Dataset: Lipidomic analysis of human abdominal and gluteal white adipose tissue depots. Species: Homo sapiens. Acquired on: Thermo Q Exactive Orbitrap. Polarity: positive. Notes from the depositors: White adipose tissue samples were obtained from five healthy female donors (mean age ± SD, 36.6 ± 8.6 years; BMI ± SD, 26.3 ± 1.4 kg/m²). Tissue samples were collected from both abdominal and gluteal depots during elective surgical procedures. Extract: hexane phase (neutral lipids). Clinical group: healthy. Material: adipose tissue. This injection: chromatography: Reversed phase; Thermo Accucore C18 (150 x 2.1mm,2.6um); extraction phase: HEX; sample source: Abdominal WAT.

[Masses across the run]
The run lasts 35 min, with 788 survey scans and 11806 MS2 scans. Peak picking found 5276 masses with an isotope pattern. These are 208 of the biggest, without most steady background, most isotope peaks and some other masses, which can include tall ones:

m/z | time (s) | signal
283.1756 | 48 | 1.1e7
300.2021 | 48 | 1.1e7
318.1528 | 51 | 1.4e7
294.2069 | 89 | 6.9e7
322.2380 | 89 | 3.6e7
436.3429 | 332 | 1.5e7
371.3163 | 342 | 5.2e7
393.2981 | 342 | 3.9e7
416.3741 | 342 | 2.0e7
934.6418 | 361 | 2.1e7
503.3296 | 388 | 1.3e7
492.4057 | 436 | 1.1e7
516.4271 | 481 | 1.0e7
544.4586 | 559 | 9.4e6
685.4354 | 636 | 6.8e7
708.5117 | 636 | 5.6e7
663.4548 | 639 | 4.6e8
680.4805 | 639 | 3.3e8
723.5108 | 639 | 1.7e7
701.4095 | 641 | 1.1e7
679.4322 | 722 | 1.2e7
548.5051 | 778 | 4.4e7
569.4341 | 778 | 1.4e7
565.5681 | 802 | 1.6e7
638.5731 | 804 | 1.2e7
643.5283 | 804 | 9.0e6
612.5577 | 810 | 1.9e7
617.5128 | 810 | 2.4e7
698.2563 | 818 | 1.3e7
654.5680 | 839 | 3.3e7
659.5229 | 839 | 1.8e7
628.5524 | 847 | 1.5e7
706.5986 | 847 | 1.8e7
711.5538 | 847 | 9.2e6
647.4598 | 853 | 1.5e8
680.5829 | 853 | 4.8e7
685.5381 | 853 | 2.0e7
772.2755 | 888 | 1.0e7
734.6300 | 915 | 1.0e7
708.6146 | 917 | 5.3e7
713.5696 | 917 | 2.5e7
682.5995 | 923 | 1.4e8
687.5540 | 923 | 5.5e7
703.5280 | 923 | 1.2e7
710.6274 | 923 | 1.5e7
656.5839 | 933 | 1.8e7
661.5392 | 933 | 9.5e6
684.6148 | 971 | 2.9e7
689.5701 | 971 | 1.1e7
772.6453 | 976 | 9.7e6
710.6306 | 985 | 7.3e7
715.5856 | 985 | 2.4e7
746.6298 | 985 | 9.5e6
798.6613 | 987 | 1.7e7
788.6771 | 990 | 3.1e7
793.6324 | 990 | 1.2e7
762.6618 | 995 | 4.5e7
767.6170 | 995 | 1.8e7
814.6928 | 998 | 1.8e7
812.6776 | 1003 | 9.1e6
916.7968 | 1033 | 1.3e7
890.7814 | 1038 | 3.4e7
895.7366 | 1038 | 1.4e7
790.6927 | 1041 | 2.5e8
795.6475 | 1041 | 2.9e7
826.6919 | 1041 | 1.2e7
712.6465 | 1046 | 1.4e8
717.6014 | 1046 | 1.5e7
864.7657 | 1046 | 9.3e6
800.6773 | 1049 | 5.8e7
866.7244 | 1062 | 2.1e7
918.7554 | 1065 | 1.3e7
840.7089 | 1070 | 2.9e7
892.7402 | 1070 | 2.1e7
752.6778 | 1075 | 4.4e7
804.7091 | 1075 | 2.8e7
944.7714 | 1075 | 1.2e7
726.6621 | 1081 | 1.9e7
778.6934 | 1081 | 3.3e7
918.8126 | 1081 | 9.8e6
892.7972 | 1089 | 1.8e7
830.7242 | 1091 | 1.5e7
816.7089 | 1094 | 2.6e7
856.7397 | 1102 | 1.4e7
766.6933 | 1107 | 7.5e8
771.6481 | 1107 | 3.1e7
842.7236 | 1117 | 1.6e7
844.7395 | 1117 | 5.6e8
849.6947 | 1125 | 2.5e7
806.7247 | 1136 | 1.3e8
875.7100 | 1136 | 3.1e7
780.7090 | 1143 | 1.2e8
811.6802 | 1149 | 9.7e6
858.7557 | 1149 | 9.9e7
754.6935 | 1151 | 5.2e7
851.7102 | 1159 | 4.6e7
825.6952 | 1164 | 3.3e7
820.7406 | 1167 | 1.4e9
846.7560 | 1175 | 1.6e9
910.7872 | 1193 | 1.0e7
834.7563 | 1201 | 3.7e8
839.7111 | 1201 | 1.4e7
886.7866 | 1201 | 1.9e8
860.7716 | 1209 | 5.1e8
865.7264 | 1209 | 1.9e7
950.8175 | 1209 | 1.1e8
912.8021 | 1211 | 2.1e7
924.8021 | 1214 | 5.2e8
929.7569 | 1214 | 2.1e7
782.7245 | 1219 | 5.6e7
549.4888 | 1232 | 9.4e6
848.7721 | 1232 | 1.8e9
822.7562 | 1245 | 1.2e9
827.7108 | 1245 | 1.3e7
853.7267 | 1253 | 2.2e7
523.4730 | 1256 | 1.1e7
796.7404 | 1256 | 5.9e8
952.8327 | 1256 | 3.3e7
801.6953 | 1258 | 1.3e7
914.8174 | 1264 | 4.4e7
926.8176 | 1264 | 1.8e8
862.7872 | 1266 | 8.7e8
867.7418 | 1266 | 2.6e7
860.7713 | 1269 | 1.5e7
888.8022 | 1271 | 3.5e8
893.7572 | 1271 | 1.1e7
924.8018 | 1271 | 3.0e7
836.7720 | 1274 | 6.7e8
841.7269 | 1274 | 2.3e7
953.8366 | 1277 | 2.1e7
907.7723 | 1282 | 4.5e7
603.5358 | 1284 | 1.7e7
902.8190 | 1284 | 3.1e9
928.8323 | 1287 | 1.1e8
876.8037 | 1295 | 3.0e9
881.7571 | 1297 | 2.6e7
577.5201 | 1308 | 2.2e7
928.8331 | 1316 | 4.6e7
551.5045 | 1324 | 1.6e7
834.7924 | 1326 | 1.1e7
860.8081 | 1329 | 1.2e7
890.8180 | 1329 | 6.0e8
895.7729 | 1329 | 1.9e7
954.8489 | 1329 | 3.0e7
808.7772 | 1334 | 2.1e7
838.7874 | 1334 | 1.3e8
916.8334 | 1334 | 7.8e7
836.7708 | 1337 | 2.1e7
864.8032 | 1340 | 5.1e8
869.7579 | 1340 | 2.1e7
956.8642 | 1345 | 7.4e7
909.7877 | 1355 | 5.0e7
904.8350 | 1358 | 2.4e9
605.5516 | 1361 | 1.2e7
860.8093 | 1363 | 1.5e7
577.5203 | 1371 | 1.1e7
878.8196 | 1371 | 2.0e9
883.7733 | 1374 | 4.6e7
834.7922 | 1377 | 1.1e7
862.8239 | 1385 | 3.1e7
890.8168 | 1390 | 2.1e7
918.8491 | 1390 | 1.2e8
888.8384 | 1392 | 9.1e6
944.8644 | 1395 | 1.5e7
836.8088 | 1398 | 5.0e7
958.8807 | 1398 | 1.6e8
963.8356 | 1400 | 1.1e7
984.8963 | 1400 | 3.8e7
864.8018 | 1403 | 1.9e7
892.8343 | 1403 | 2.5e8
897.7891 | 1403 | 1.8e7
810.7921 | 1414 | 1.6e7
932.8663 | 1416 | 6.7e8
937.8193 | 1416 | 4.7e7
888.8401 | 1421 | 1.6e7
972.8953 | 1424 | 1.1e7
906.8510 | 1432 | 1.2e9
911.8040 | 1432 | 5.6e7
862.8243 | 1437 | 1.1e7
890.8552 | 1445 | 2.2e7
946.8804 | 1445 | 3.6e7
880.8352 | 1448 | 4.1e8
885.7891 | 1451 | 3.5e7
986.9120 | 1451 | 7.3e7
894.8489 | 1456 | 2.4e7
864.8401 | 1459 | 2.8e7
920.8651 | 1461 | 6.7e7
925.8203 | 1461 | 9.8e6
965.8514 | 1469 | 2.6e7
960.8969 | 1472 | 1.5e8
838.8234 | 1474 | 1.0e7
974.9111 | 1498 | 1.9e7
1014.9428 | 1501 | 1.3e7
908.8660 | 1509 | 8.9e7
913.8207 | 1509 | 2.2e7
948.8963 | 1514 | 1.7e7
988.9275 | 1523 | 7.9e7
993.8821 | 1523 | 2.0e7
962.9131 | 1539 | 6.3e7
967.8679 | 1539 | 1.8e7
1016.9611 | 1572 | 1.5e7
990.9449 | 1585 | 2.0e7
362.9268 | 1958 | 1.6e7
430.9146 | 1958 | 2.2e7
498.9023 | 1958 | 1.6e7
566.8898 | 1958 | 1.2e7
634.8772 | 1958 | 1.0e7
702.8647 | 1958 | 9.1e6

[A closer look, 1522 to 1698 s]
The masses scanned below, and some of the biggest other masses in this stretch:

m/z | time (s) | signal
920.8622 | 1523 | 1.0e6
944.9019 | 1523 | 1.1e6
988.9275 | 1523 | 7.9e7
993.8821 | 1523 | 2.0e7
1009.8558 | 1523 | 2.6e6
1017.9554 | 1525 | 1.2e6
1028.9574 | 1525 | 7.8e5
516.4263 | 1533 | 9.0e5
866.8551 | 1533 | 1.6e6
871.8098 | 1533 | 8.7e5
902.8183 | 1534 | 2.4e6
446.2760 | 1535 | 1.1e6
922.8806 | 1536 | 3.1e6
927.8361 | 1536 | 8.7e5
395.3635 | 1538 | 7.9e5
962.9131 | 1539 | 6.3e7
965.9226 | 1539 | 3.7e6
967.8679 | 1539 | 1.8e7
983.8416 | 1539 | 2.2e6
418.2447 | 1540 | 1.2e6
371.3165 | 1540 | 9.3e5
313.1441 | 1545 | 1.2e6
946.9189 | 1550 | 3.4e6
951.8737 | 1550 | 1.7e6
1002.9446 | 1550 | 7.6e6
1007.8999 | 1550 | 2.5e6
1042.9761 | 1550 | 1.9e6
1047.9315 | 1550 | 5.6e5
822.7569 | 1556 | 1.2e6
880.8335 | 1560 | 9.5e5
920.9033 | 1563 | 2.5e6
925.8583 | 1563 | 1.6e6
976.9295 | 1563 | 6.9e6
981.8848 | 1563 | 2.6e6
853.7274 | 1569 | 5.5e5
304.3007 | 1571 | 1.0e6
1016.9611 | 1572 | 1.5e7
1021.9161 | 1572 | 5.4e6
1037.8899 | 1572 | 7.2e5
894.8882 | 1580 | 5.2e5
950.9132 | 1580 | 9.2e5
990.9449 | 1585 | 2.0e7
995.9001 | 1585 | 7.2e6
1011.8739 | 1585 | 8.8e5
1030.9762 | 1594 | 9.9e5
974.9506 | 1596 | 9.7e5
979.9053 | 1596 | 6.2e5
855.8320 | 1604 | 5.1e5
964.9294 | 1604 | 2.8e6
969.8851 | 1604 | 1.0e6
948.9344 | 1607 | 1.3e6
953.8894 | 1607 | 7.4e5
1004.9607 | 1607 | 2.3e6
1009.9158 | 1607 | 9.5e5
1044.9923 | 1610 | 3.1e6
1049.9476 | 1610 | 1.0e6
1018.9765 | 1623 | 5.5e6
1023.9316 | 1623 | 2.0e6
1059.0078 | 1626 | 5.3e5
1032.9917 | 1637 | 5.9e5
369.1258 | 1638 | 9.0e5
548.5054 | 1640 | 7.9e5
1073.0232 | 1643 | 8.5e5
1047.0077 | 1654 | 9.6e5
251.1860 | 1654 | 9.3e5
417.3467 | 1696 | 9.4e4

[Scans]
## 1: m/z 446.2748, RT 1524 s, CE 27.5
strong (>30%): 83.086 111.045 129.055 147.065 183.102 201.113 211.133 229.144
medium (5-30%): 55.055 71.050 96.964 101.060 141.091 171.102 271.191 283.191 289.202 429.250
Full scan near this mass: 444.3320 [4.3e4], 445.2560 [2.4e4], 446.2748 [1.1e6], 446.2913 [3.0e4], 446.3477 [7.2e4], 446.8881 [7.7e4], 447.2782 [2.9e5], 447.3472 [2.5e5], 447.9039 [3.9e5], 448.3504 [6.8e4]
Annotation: Ion C22H40NO8+, likely [M+NH4]+ of C22H36O8; structure open.
Assigned peaks: 429.250 C22H37O8+ (loss of NH3); 289.202 C15H29O5+ (loss of C7H11NO3); 283.191 C16H27O4+ (loss of C6H13NO4); 271.191 C15H27O4+ (loss of C7H13NO4); 229.144 C12H21O4+; 211.133 C12H19O3+; 201.113 C10H17O4+; 183.102 C10H15O3+; 171.102 C9H15O3+; 147.065 C6H11O4+; 141.091 C8H13O2+; 129.055 C6H9O3+; 111.045 C6H7O2+; 101.060 C5H9O2+; 83.086 C6H11+; 71.050 C4H7O+; 55.055 C4H7+
Ranked candidates for C22H36O8 [M+NH4]+: O=C1CCCCC(=O)OCCCCOC(=O)CCCCC(=O)OCCCCCCO1 (in silico) (9%); CC1(C)COC(=O)CCCCC(=O)OCC(C)(C)COC(=O)CCCCC(=O)OC1 (4%); O=C1CCCCCCC(=O)OCCCCOC(=O)CCCCC(=O)OCCCCO1 (in silico) (3%); not listed (84%)

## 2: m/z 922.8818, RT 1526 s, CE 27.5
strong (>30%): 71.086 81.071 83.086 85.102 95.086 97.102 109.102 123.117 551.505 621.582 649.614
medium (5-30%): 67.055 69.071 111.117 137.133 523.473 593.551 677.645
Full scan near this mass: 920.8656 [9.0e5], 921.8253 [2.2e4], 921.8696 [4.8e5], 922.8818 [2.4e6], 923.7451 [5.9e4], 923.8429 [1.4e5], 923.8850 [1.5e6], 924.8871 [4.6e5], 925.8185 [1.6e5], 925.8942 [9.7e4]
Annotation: Lipid: TG 55:0 (C58H112O6, [M+NH4]+).
Assigned peaks: 677.645 C44H85O4+; 649.614 C42H81O4+; 551.505 C35H67O4+; 523.473 C33H63O4+; 137.133 C10H17+; 111.117 C8H15+; 109.102 C8H13+; 97.102 C7H13+; 95.086 C7H11+; 85.102 C6H13+; 83.086 C6H11+; 81.071 C6H9+; 71.086 C5H11+; 69.071 C5H9+; 67.055 C5H7+

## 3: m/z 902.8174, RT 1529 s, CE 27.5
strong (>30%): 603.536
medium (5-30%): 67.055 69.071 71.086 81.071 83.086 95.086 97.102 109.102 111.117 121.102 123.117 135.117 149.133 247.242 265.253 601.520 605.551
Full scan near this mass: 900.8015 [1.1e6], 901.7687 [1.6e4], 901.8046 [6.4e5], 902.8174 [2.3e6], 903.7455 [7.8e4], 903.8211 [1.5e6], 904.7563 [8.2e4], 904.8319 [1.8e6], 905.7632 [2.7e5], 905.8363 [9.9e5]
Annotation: Best ion formula, uncertain: C55H109NNaO6+. Another ion of the same compound would help confirm this.
Assigned peaks: 605.551 C37H74NaO4+; 603.536 C37H72NaO4+; 601.520 C37H70NaO4+; 265.253 C18H33O+; 247.242 C18H31+; 149.133 C11H17+; 111.117 C8H15+; 109.102 C8H13+; 97.102 C7H13+; 95.086 C7H11+; 83.086 C6H11+; 81.071 C6H9+; 71.086 C5H11+; 69.071 C5H9+; 67.055 C5H7+

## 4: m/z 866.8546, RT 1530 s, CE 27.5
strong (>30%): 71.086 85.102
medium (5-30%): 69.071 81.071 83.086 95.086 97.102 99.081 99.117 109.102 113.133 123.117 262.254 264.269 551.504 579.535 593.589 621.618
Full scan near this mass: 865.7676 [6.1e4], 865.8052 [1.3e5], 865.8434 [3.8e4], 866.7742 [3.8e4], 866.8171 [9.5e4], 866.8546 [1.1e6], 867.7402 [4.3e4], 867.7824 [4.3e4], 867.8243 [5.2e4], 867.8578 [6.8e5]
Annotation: Best ion formula, uncertain: C55H112NO5+.
Assigned peaks: 593.589 C39H77O3+; 264.269 C18H34N+; 262.254 C18H32N+; 113.133 C8H17+; 109.102 C8H13+; 99.117 C7H15+; 99.081 C6H11O+; 97.102 C7H13+; 95.086 C7H11+; 85.102 C6H13+; 83.086 C6H11+; 81.071 C6H9+; 71.086 C5H11+; 69.071 C5H9+

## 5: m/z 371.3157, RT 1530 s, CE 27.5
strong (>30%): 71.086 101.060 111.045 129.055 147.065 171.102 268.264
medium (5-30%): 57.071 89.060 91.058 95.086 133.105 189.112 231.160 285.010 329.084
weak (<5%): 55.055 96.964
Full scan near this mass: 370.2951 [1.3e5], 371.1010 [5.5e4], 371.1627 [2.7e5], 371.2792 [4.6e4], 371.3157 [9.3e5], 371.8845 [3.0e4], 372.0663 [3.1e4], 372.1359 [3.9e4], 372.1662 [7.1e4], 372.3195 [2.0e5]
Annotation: C22H42O4, [M+H]+: Di(2-ethylhexyl) adipate or an isomer (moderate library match). O(CC(CC)CCCC)C(=O)CCCCC(=O)OCC(CC)CCCC.
Assigned peaks: 147.065 C6H11O4+; 129.055 C6H9O3+; 111.045 C6H7O2+; 101.060 C5H9O2+; 71.086 C5H11+; 57.071 C4H9+; 55.055 C4H7+

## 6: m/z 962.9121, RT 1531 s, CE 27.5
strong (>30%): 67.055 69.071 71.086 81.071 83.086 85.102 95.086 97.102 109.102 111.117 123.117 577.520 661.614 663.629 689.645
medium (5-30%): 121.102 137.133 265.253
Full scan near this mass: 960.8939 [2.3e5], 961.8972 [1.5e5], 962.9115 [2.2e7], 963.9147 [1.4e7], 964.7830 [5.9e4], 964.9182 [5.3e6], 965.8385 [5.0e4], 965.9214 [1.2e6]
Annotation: Level 3: TG 58:1 | C61H116O6 | [M+NH4]+. Only the total of carbons and double bonds is known.
Assigned peaks: 663.629 C43H83O4+; 577.520 C37H69O4+; 137.133 C10H17+; 111.117 C8H15+; 109.102 C8H13+; 97.102 C7H13+; 95.086 C7H11+; 85.102 C6H13+; 83.086 C6H11+; 81.071 C6H9+; 71.086 C5H11+; 69.071 C5H9+; 67.055 C5H7+

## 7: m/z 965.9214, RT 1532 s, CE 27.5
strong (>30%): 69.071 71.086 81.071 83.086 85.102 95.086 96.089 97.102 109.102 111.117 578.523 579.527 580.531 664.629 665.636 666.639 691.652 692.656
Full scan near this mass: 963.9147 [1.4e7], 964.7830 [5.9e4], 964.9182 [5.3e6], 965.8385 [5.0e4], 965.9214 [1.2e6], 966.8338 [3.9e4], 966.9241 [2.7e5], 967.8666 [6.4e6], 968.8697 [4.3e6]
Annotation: Composition C60H121N2O6+; not identified further. Another ion of the same compound would help confirm this.
Assigned peaks: 664.629 C42H82NO4+; 580.531 C36H70NO4+; 111.117 C8H15+; 109.102 C8H13+; 97.102 C7H13+; 95.086 C7H11+; 85.102 C6H13+; 83.086 C6H11+; 81.071 C6H9+; 71.086 C5H11+; 69.071 C5H9+

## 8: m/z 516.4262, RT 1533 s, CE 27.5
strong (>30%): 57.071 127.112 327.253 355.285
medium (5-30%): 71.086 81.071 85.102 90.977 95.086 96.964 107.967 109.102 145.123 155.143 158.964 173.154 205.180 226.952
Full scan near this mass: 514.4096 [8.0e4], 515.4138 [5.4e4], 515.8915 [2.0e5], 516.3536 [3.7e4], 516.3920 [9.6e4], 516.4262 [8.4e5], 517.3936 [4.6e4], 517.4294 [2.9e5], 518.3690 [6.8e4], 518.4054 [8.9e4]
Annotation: Ion C29H58NO6+, likely [M+NH4]+ of C29H54O6; structure open.
Assigned peaks: 355.285 C21H39O4+ (loss of C8H19NO2); 205.180 C11H25O3+; 173.154 C10H21O2+; 155.143 C10H19O+; 145.123 C8H17O2+; 127.112 C8H15O+; 109.102 C8H13+; 95.086 C7H11+; 85.102 C6H13+; 81.071 C6H9+; 71.086 C5H11+; 57.071 C4H9+

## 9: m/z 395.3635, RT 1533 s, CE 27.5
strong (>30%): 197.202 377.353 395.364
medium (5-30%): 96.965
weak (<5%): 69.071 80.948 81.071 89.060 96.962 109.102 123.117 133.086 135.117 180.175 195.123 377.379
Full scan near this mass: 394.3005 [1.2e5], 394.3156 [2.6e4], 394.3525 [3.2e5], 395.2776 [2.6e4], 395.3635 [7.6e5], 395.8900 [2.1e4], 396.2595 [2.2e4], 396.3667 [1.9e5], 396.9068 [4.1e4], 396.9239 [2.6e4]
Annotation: Best ion formula, uncertain: C24H47N2O2+.
Assigned peaks: 395.364 precursor; 377.353 C24H45N2O+ (loss of H2O); 197.202 C12H25N2+ (loss of C12H22O2)

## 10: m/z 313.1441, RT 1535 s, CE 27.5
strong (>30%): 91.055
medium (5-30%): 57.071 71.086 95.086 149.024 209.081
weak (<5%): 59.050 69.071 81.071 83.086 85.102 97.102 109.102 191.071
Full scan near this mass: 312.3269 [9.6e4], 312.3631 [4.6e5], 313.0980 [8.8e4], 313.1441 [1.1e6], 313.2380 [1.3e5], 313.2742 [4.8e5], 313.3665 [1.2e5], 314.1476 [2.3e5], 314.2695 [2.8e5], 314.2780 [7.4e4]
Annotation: Benzyl butyl phthalate, CCCCOC(=O)c1ccccc1C(=O)OCc1ccccc1 or a close isomer (C19H20O4, [M+H]+).
Assigned peaks: 209.081 C11H13O4+ (loss of C8H8); 191.071 C11H11O3+ (loss of C8H10O); 149.024 C8H5O3+ (loss of C11H16O); 95.086 C7H11+; 91.055 C7H7+; 83.086 C6H11+; 71.086 C5H11+; 59.050 C3H7O+; 57.071 C4H9+

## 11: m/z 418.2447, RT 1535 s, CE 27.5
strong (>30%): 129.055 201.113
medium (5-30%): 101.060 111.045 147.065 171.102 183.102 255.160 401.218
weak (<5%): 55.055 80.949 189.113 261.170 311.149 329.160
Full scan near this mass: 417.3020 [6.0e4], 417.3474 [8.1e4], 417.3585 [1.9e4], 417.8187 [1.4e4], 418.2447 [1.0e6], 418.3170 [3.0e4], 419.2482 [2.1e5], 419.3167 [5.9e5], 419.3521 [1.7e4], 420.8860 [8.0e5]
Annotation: Composition C20H36NO8+; not identified further.
Assigned peaks: 401.218 C20H33O8+ (loss of NH3); 329.160 C16H25O7+ (loss of C4H11NO); 255.160 C14H23O4+ (loss of C6H13NO4); 201.113 C10H17O4+; 183.102 C10H15O3+; 171.102 C9H15O3+; 147.065 C6H11O4+; 129.055 C6H9O3+; 111.045 C6H7O2+; 101.060 C5H9O2+

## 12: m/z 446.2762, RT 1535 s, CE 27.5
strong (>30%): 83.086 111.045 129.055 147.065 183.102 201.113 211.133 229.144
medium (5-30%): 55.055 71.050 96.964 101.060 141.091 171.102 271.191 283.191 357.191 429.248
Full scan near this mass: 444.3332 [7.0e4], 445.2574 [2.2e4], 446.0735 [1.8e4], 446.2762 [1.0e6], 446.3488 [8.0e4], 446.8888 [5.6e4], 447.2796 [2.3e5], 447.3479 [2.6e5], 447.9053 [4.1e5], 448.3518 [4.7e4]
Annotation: Ion C22H40NO8+, likely [M+NH4]+ of C22H36O8; structure open.
Assigned peaks: 271.191 C15H27O4+ (loss of C7H13NO4); 229.144 C12H21O4+; 211.133 C12H19O3+; 201.113 C10H17O4+; 183.102 C10H15O3+; 171.102 C9H15O3+; 147.065 C6H11O4+; 141.091 C8H13O2+; 129.055 C6H9O3+; 111.045 C6H7O2+; 101.060 C5H9O2+; 83.086 C6H11+; 71.050 C4H7O+; 55.055 C4H7+
Ranked candidates for C22H36O8 [M+NH4]+: O=C1CCCCC(=O)OCCCCOC(=O)CCCCC(=O)OCCCCCCO1 (in silico) (9%); CC1(C)COC(=O)CCCCC(=O)OCC(C)(C)COC(=O)CCCCC(=O)OC1 (4%); O=C1CCCCCCC(=O)OCCCCOC(=O)CCCCC(=O)OCCCCO1 (in silico) (3%); not listed (84%)

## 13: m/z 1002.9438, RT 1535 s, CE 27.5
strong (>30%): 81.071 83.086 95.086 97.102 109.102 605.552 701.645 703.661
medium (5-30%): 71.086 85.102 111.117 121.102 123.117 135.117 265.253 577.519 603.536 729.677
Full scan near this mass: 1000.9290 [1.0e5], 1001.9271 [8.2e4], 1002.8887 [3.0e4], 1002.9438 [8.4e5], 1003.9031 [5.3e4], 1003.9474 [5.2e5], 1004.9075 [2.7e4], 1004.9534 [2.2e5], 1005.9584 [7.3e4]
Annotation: triacylglycerol; TG 61:2; C64H120O6; [M+NH4]+.
Assigned peaks: 729.677 C48H89O4+; 703.661 C46H87O4+; 605.552 C39H73O4+; 603.536 C39H71O4+; 265.253 C18H33O+; 111.117 C8H15+; 109.102 C8H13+; 97.102 C7H13+; 95.086 C7H11+; 85.102 C6H13+; 83.086 C6H11+; 81.071 C6H9+; 71.086 C5H11+

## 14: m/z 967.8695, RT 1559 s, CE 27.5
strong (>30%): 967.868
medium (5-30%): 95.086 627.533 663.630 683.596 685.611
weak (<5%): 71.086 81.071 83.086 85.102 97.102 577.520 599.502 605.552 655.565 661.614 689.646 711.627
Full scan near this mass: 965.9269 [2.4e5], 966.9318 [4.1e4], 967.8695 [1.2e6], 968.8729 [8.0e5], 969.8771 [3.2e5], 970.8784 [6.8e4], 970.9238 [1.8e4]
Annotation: This mass peaks at the same time as that of scan 6, and the two masses fit one molecule, C61H116O6, as [M+NH4]+ there and [M+Na]+ here. That would make the ion C61H116NaO6+.
Assigned peaks: 967.868 precursor; 711.627 C45H84NaO4+; 685.611 C43H82NaO4+; 683.596 C43H80NaO4+; 655.565 C41H76NaO4+; 627.533 C39H72NaO4+; 599.502 C37H68NaO4+; 97.102 C7H13+; 95.086 C7H11+; 85.102 C6H13+; 83.086 C6H11+; 81.071 C6H9+; 71.086 C5H11+

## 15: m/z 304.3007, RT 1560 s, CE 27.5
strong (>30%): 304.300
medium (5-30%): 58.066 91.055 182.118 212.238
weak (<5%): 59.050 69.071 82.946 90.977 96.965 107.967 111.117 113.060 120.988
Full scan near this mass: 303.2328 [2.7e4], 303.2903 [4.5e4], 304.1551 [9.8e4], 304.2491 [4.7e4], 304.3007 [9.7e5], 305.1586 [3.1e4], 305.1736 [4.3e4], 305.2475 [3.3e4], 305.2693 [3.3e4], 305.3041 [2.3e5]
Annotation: Benzododecinium, CCCCCCCCCCCC[N+](C)(C)Cc1ccccc1 or a close isomer (C21H38N, [M]+). Class: Benzene and substituted derivatives.
Assigned peaks: 304.300 precursor; 212.238 C14H30N+ (loss of C7H8); 111.117 C8H15+ (loss of C13H23N); 91.055 C7H7+; 69.071 C5H9+; 58.066 C3H8N+

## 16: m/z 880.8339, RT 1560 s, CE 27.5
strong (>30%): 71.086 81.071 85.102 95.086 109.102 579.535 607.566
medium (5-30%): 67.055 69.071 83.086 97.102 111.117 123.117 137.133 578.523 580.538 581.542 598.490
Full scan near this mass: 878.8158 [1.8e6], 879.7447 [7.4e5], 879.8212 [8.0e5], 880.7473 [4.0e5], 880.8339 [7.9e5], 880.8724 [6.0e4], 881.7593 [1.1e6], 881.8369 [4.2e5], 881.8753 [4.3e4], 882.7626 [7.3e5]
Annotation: triacylglycerol; TG 52:0; C55H106O6; [M+NH4]+.
Assigned peaks: 579.535 C37H71O4+; 137.133 C10H17+; 111.117 C8H15+; 109.102 C8H13+; 97.102 C7H13+; 95.086 C7H11+; 85.102 C6H13+; 83.086 C6H11+; 81.071 C6H9+; 71.086 C5H11+; 69.071 C5H9+; 67.055 C5H7+

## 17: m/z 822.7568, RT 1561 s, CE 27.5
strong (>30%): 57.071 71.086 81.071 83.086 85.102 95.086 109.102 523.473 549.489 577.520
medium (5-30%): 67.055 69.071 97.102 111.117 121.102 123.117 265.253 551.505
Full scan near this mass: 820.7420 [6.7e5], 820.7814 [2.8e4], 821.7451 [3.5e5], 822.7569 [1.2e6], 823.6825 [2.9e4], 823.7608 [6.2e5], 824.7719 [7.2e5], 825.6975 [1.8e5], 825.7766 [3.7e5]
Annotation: Lipid: TG 48:1 (C51H96O6, [M+NH4]+). Only the total of carbons and double bonds is known.
Assigned peaks: 577.520 C37H69O4+; 551.505 C35H67O4+; 549.489 C35H65O4+; 523.473 C33H63O4+; 265.253 C18H33O+; 111.117 C8H15+; 109.102 C8H13+; 97.102 C7H13+; 95.086 C7H11+; 85.102 C6H13+; 83.086 C6H11+; 81.071 C6H9+; 71.086 C5H11+; 69.071 C5H9+; 67.055 C5H7+; 57.071 C4H9+

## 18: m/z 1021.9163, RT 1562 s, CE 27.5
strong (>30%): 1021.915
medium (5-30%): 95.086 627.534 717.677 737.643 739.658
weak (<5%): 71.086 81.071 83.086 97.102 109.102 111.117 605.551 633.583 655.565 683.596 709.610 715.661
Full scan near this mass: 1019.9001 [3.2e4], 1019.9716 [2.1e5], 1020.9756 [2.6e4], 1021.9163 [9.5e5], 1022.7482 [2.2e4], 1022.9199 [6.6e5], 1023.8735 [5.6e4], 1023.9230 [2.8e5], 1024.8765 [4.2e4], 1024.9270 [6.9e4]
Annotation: Best ion formula, uncertain: C65H122NaO6+.
Assigned peaks: 1021.915 precursor; 739.658 C47H88NaO4+; 737.643 C47H86NaO4+; 683.596 C43H80NaO4+; 655.565 C41H76NaO4+; 627.534 C39H72NaO4+; 111.117 C8H15+; 109.102 C8H13+; 97.102 C7H13+; 95.086 C7H11+; 83.086 C6H11+; 81.071 C6H9+; 71.086 C5H11+

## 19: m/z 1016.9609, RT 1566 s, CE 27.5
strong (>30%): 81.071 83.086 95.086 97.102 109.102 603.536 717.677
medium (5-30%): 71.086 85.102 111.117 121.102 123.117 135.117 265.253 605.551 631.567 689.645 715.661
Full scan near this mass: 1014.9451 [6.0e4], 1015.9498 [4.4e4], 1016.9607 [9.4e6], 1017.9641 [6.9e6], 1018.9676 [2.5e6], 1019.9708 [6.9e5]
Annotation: Comes out with scan 18, and together they fit one molecule, C65H122O6, as [M+Na]+ there and [M+NH4]+ here. [M+NH4]+ of TG 62:2, C65H122O6 (rule-based lipid annotation). Only the total of carbons and double bonds is known.
Assigned peaks: 717.677 C47H89O4+; 605.551 C39H73O4+; 603.536 C39H71O4+; 265.253 C18H33O+; 111.117 C8H15+; 109.102 C8H13+; 97.102 C7H13+; 95.086 C7H11+; 85.102 C6H13+; 83.086 C6H11+; 81.071 C6H9+; 71.086 C5H11+

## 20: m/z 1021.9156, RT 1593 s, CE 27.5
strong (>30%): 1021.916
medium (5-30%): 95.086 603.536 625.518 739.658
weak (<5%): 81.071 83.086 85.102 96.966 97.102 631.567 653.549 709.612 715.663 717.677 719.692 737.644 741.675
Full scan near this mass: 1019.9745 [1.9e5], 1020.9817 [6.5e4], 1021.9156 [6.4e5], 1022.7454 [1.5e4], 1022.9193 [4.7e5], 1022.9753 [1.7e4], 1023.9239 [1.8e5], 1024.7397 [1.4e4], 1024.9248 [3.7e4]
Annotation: This mass peaks at the same time as that of scan 19, and together they fit one molecule, C65H122O6, as [M+NH4]+ there and [M+Na]+ here. The ion is then C65H122NaO6+.
Assigned peaks: 1021.916 precursor; 741.675 C47H90NaO4+; 737.644 C47H86NaO4+; 709.612 C45H82NaO4+; 653.549 C41H74NaO4+; 625.518 C39H70NaO4+; 97.102 C7H13+; 95.086 C7H11+; 85.102 C6H13+; 83.086 C6H11+; 81.071 C6H9+

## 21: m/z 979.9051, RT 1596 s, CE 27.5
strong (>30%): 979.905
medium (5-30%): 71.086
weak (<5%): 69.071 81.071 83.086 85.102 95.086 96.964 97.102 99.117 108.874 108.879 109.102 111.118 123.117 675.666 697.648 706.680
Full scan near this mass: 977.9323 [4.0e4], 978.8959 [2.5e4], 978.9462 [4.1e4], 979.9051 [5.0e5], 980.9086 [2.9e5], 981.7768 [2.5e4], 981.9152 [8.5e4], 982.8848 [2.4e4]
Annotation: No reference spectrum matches. No confident formula. Small ions: 111.118 C8H15+, 109.102 C8H13+, 99.117 C7H15+, 97.102 C7H13+, 95.086 C7H11+, 85.102 C6H13+, 83.086 C6H11+, 81.071 C6H9+, 71.086 C5H11+, 69.071 C5H9+.

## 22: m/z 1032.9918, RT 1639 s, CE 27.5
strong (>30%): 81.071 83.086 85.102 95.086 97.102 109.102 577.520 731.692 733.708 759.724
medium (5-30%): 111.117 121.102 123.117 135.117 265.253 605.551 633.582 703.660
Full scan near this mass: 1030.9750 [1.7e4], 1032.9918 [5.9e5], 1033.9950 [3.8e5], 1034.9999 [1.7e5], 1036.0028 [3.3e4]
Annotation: Best ion formula, uncertain: C66H130NO6+.
Assigned peaks: 759.724 C50H95O4+; 731.692 C48H91O4+; 633.582 C41H77O4+; 577.520 C37H69O4+; 265.253 C18H33O+; 111.117 C8H15+; 109.102 C8H13+; 97.102 C7H13+; 95.086 C7H11+; 85.102 C6H13+; 83.086 C6H11+; 81.071 C6H9+

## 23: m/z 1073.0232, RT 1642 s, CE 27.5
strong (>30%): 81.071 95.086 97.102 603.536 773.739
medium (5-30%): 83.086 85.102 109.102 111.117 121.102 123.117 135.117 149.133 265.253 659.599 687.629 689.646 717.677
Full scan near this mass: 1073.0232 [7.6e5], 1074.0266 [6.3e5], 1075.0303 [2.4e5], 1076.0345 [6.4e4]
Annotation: Best ion formula, uncertain: C69H134NO6+.
Assigned peaks: 773.739 C51H97O4+; 717.677 C47H89O4+; 689.646 C45H85O4+; 659.599 C43H79O4+; 603.536 C39H71O4+; 265.253 C18H33O+; 149.133 C11H17+; 111.117 C8H15+; 109.102 C8H13+; 97.102 C7H13+; 95.086 C7H11+; 85.102 C6H13+; 83.086 C6H11+; 81.071 C6H9+

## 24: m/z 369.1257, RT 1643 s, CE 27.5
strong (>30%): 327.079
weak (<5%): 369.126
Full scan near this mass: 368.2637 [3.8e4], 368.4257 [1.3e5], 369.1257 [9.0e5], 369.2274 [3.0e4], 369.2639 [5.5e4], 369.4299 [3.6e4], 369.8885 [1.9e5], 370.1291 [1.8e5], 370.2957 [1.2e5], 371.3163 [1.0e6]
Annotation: [M+H]+ of C21H21O4P; best candidate, uncertain: 2-Isopropylphenyl diphenyl phosphate, CC(C)c1ccccc1OP(=O)(Oc1ccccc1)Oc1ccccc1. Class: Organic phosphoric acids and derivatives.
Assigned peaks: 369.126 precursor; 327.079 C18H16O4P+ (loss of C3H6)
Ranked candidates for C21H21O4P [M+H]+: 2-Isopropylphenyl diphenyl phosphate, CC(C)c1ccccc1OP(=O)(Oc1ccccc1)Oc1ccccc1 (57%); diphenyl (4-propan-2-ylphenyl) phosphate, CC(C)c1ccc(OP(=O)(Oc2ccccc2)Oc2ccccc2)cc1 (16%); not listed (27%)

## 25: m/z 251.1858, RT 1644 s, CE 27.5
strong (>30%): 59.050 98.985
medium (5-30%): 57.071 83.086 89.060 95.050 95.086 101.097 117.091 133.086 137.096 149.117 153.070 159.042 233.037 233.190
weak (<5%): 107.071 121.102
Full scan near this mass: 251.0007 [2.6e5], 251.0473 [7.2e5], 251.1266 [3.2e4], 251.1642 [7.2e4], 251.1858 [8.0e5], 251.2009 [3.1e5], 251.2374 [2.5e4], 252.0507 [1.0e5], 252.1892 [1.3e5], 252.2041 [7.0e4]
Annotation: Ion C12H27O5+, likely [M+H]+ of C12H26O5; structure open. The spectrum may be mixed.

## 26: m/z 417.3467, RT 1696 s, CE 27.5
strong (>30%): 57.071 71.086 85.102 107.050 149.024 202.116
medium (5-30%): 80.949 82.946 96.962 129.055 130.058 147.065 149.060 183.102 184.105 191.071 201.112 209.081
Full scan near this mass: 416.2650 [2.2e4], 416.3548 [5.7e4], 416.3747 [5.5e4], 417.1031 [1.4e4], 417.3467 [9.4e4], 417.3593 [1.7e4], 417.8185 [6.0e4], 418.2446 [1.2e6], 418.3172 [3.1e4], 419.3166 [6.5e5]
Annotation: Best ion formula, uncertain: C24H46N2NaO2+. Another ion of the same compound would help confirm this. The spectrum may be mixed.
Assigned peaks: 149.060 C9H9O2+; 107.050 C7H7O+; 85.102 C6H13+; 71.086 C5H11+; 57.071 C4H9+

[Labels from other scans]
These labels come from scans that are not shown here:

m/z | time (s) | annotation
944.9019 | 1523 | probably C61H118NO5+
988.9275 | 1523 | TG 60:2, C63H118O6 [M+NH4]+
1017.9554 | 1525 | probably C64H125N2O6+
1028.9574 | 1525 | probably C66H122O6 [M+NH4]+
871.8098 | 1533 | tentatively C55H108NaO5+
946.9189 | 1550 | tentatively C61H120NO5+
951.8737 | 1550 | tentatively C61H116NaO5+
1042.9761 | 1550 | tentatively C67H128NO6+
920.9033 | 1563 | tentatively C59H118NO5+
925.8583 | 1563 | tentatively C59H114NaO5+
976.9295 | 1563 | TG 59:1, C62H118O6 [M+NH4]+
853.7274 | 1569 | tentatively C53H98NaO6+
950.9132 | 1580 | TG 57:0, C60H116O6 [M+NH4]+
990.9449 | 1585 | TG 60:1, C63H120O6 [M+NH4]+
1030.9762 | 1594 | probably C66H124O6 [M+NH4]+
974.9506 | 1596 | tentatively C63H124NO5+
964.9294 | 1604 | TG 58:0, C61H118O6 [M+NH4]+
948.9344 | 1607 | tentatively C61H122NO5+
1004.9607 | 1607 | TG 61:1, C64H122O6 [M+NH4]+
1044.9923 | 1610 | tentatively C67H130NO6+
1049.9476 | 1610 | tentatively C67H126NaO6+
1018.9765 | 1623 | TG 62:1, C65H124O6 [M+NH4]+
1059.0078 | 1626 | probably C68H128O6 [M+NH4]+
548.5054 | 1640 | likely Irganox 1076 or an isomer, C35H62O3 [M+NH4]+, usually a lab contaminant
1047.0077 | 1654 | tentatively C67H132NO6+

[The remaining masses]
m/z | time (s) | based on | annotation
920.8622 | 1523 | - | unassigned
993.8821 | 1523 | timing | probably [M+Na]+ of the molecule that gives 988.9275 (TG 60:2)
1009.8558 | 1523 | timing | probably [M+K]+ of the molecule that gives 988.9275 (TG 60:2)
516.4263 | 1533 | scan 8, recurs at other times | probably C29H54O6 [M+NH4]+ (perhaps background, or a peak's tail)
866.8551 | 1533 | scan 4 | tentatively C55H112NO5+
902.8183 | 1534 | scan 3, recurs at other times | tentatively C55H109NNaO6+ (perhaps background, or a peak's tail)
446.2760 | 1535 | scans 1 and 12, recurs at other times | probably C22H36O8 [M+NH4]+ (perhaps background, or a peak's tail)
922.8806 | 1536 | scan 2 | TG 55:0, C58H112O6 [M+NH4]+
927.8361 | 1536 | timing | probably [M+Na]+ of the molecule that gives 922.8806 (TG 55:0)
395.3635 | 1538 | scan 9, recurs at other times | tentatively C24H47N2O2+ (perhaps background, or a peak's tail)
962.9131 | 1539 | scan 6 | TG 58:1, C61H116O6 [M+NH4]+
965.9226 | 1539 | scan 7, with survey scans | probably an isotope peak of 962.9131, and not the ion that its scan alone suggests
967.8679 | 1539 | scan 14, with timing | probably [M+Na]+ of the molecule that gives 962.9131 (TG 58:1)
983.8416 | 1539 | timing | probably [M+K]+ of the molecule that gives 962.9131 (TG 58:1)
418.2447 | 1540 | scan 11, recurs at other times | C20H36NO8+ (perhaps background, or a peak's tail)
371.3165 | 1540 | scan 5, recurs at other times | tentatively Di(2-ethylhexyl) adipate or an isomer, C22H42O4 [M+H]+, usually a lab contaminant (perhaps background, or a peak's tail)
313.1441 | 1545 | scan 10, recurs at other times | Benzyl butyl phthalate or an isomer, C19H20O4 [M+H]+, usually a lab contaminant (perhaps background, or a peak's tail)
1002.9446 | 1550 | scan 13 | TG 61:2, C64H120O6 [M+NH4]+
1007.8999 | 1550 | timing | probably [M+Na]+ of the molecule that gives 1002.9446 (TG 61:2)
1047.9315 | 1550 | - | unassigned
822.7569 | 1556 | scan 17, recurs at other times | TG 48:1, C51H96O6 [M+NH4]+ (perhaps background, or a peak's tail)
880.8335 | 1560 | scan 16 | TG 52:0, C55H106O6 [M+NH4]+
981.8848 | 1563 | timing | probably [M+Na]+ of the molecule that gives 976.9295 (TG 59:1)
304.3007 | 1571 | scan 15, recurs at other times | Benzododecinium or an isomer, C21H38N [M]+, usually a lab contaminant (perhaps background, or a peak's tail)
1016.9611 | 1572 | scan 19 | TG 62:2, C65H122O6 [M+NH4]+
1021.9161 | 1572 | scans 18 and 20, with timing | probably [M+Na]+ of the molecule that gives 1016.9611 (TG 62:2)
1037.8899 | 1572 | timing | probably [M+K]+ of the molecule that gives 1016.9611 (TG 62:2)
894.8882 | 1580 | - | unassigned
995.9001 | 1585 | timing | probably [M+Na]+ of the molecule that gives 990.9449 (TG 60:1)
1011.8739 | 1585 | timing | probably [M+K]+ of the molecule that gives 990.9449 (TG 60:1)
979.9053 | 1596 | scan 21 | unassigned
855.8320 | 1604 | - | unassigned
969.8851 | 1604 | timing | probably [M+Na]+ of the molecule that gives 964.9294 (TG 58:0)
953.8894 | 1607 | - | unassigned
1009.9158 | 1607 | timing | probably [M+Na]+ of the molecule that gives 1004.9607 (TG 61:1)
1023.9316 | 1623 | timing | probably [M+Na]+ of the molecule that gives 1018.9765 (TG 62:1)
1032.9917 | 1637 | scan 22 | tentatively C66H130NO6+
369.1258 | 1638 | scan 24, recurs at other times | tentatively 2-Isopropylphenyl diphenyl phosphate, C21H21O4P [M+H]+, usually a lab contaminant (perhaps background, or a peak's tail)
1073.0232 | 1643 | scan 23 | tentatively C69H134NO6+
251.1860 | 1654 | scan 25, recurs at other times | probably C12H26O5 [M+H]+ (the spectrum may be mixed) (perhaps background, or a peak's tail)
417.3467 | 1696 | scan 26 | tentatively C24H46N2NaO2+ (the spectrum may be mixed)

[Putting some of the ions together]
- At 1523 s, 3 masses probably come from one molecule, TG 60:2 (C63H118O6): 988.9275 [M+NH4]+, 993.8821 [M+Na]+ and 1009.8558 [M+K]+.
- At 1536 s, 2 masses probably come from one molecule, TG 55:0 (C58H112O6): 922.8806 [M+NH4]+ and 927.8361 [M+Na]+.
- At 1539 s, 3 masses probably come from one molecule, TG 58:1 (C61H116O6): 962.9131 [M+NH4]+, 967.8679 [M+Na]+ and 983.8416 [M+K]+.
- At 1550 s, 2 masses probably come from one molecule, TG 61:2 (C64H120O6): 1002.9446 [M+NH4]+ and 1007.8999 [M+Na]+.
- At 1563 s, 2 masses probably come from one molecule, TG 59:1 (C62H118O6): 976.9295 [M+NH4]+ and 981.8848 [M+Na]+.
- At 1572 s, 3 masses probably come from one molecule, TG 62:2 (C65H122O6): 1016.9611 [M+NH4]+, 1021.9161 [M+Na]+ and 1037.8899 [M+K]+.
- At 1585 s, 3 masses probably come from one molecule, TG 60:1 (C63H120O6): 990.9449 [M+NH4]+, 995.9001 [M+Na]+ and 1011.8739 [M+K]+.
- At 1604 s, 2 masses probably come from one molecule, TG 58:0 (C61H118O6): 964.9294 [M+NH4]+ and 969.8851 [M+Na]+.
- At 1607 s, 2 masses probably come from one molecule, TG 61:1 (C64H122O6): 1004.9607 [M+NH4]+ and 1009.9158 [M+Na]+.
- At 1623 s, 2 masses probably come from one molecule, TG 62:1 (C65H124O6): 1018.9765 [M+NH4]+ and 1023.9316 [M+Na]+.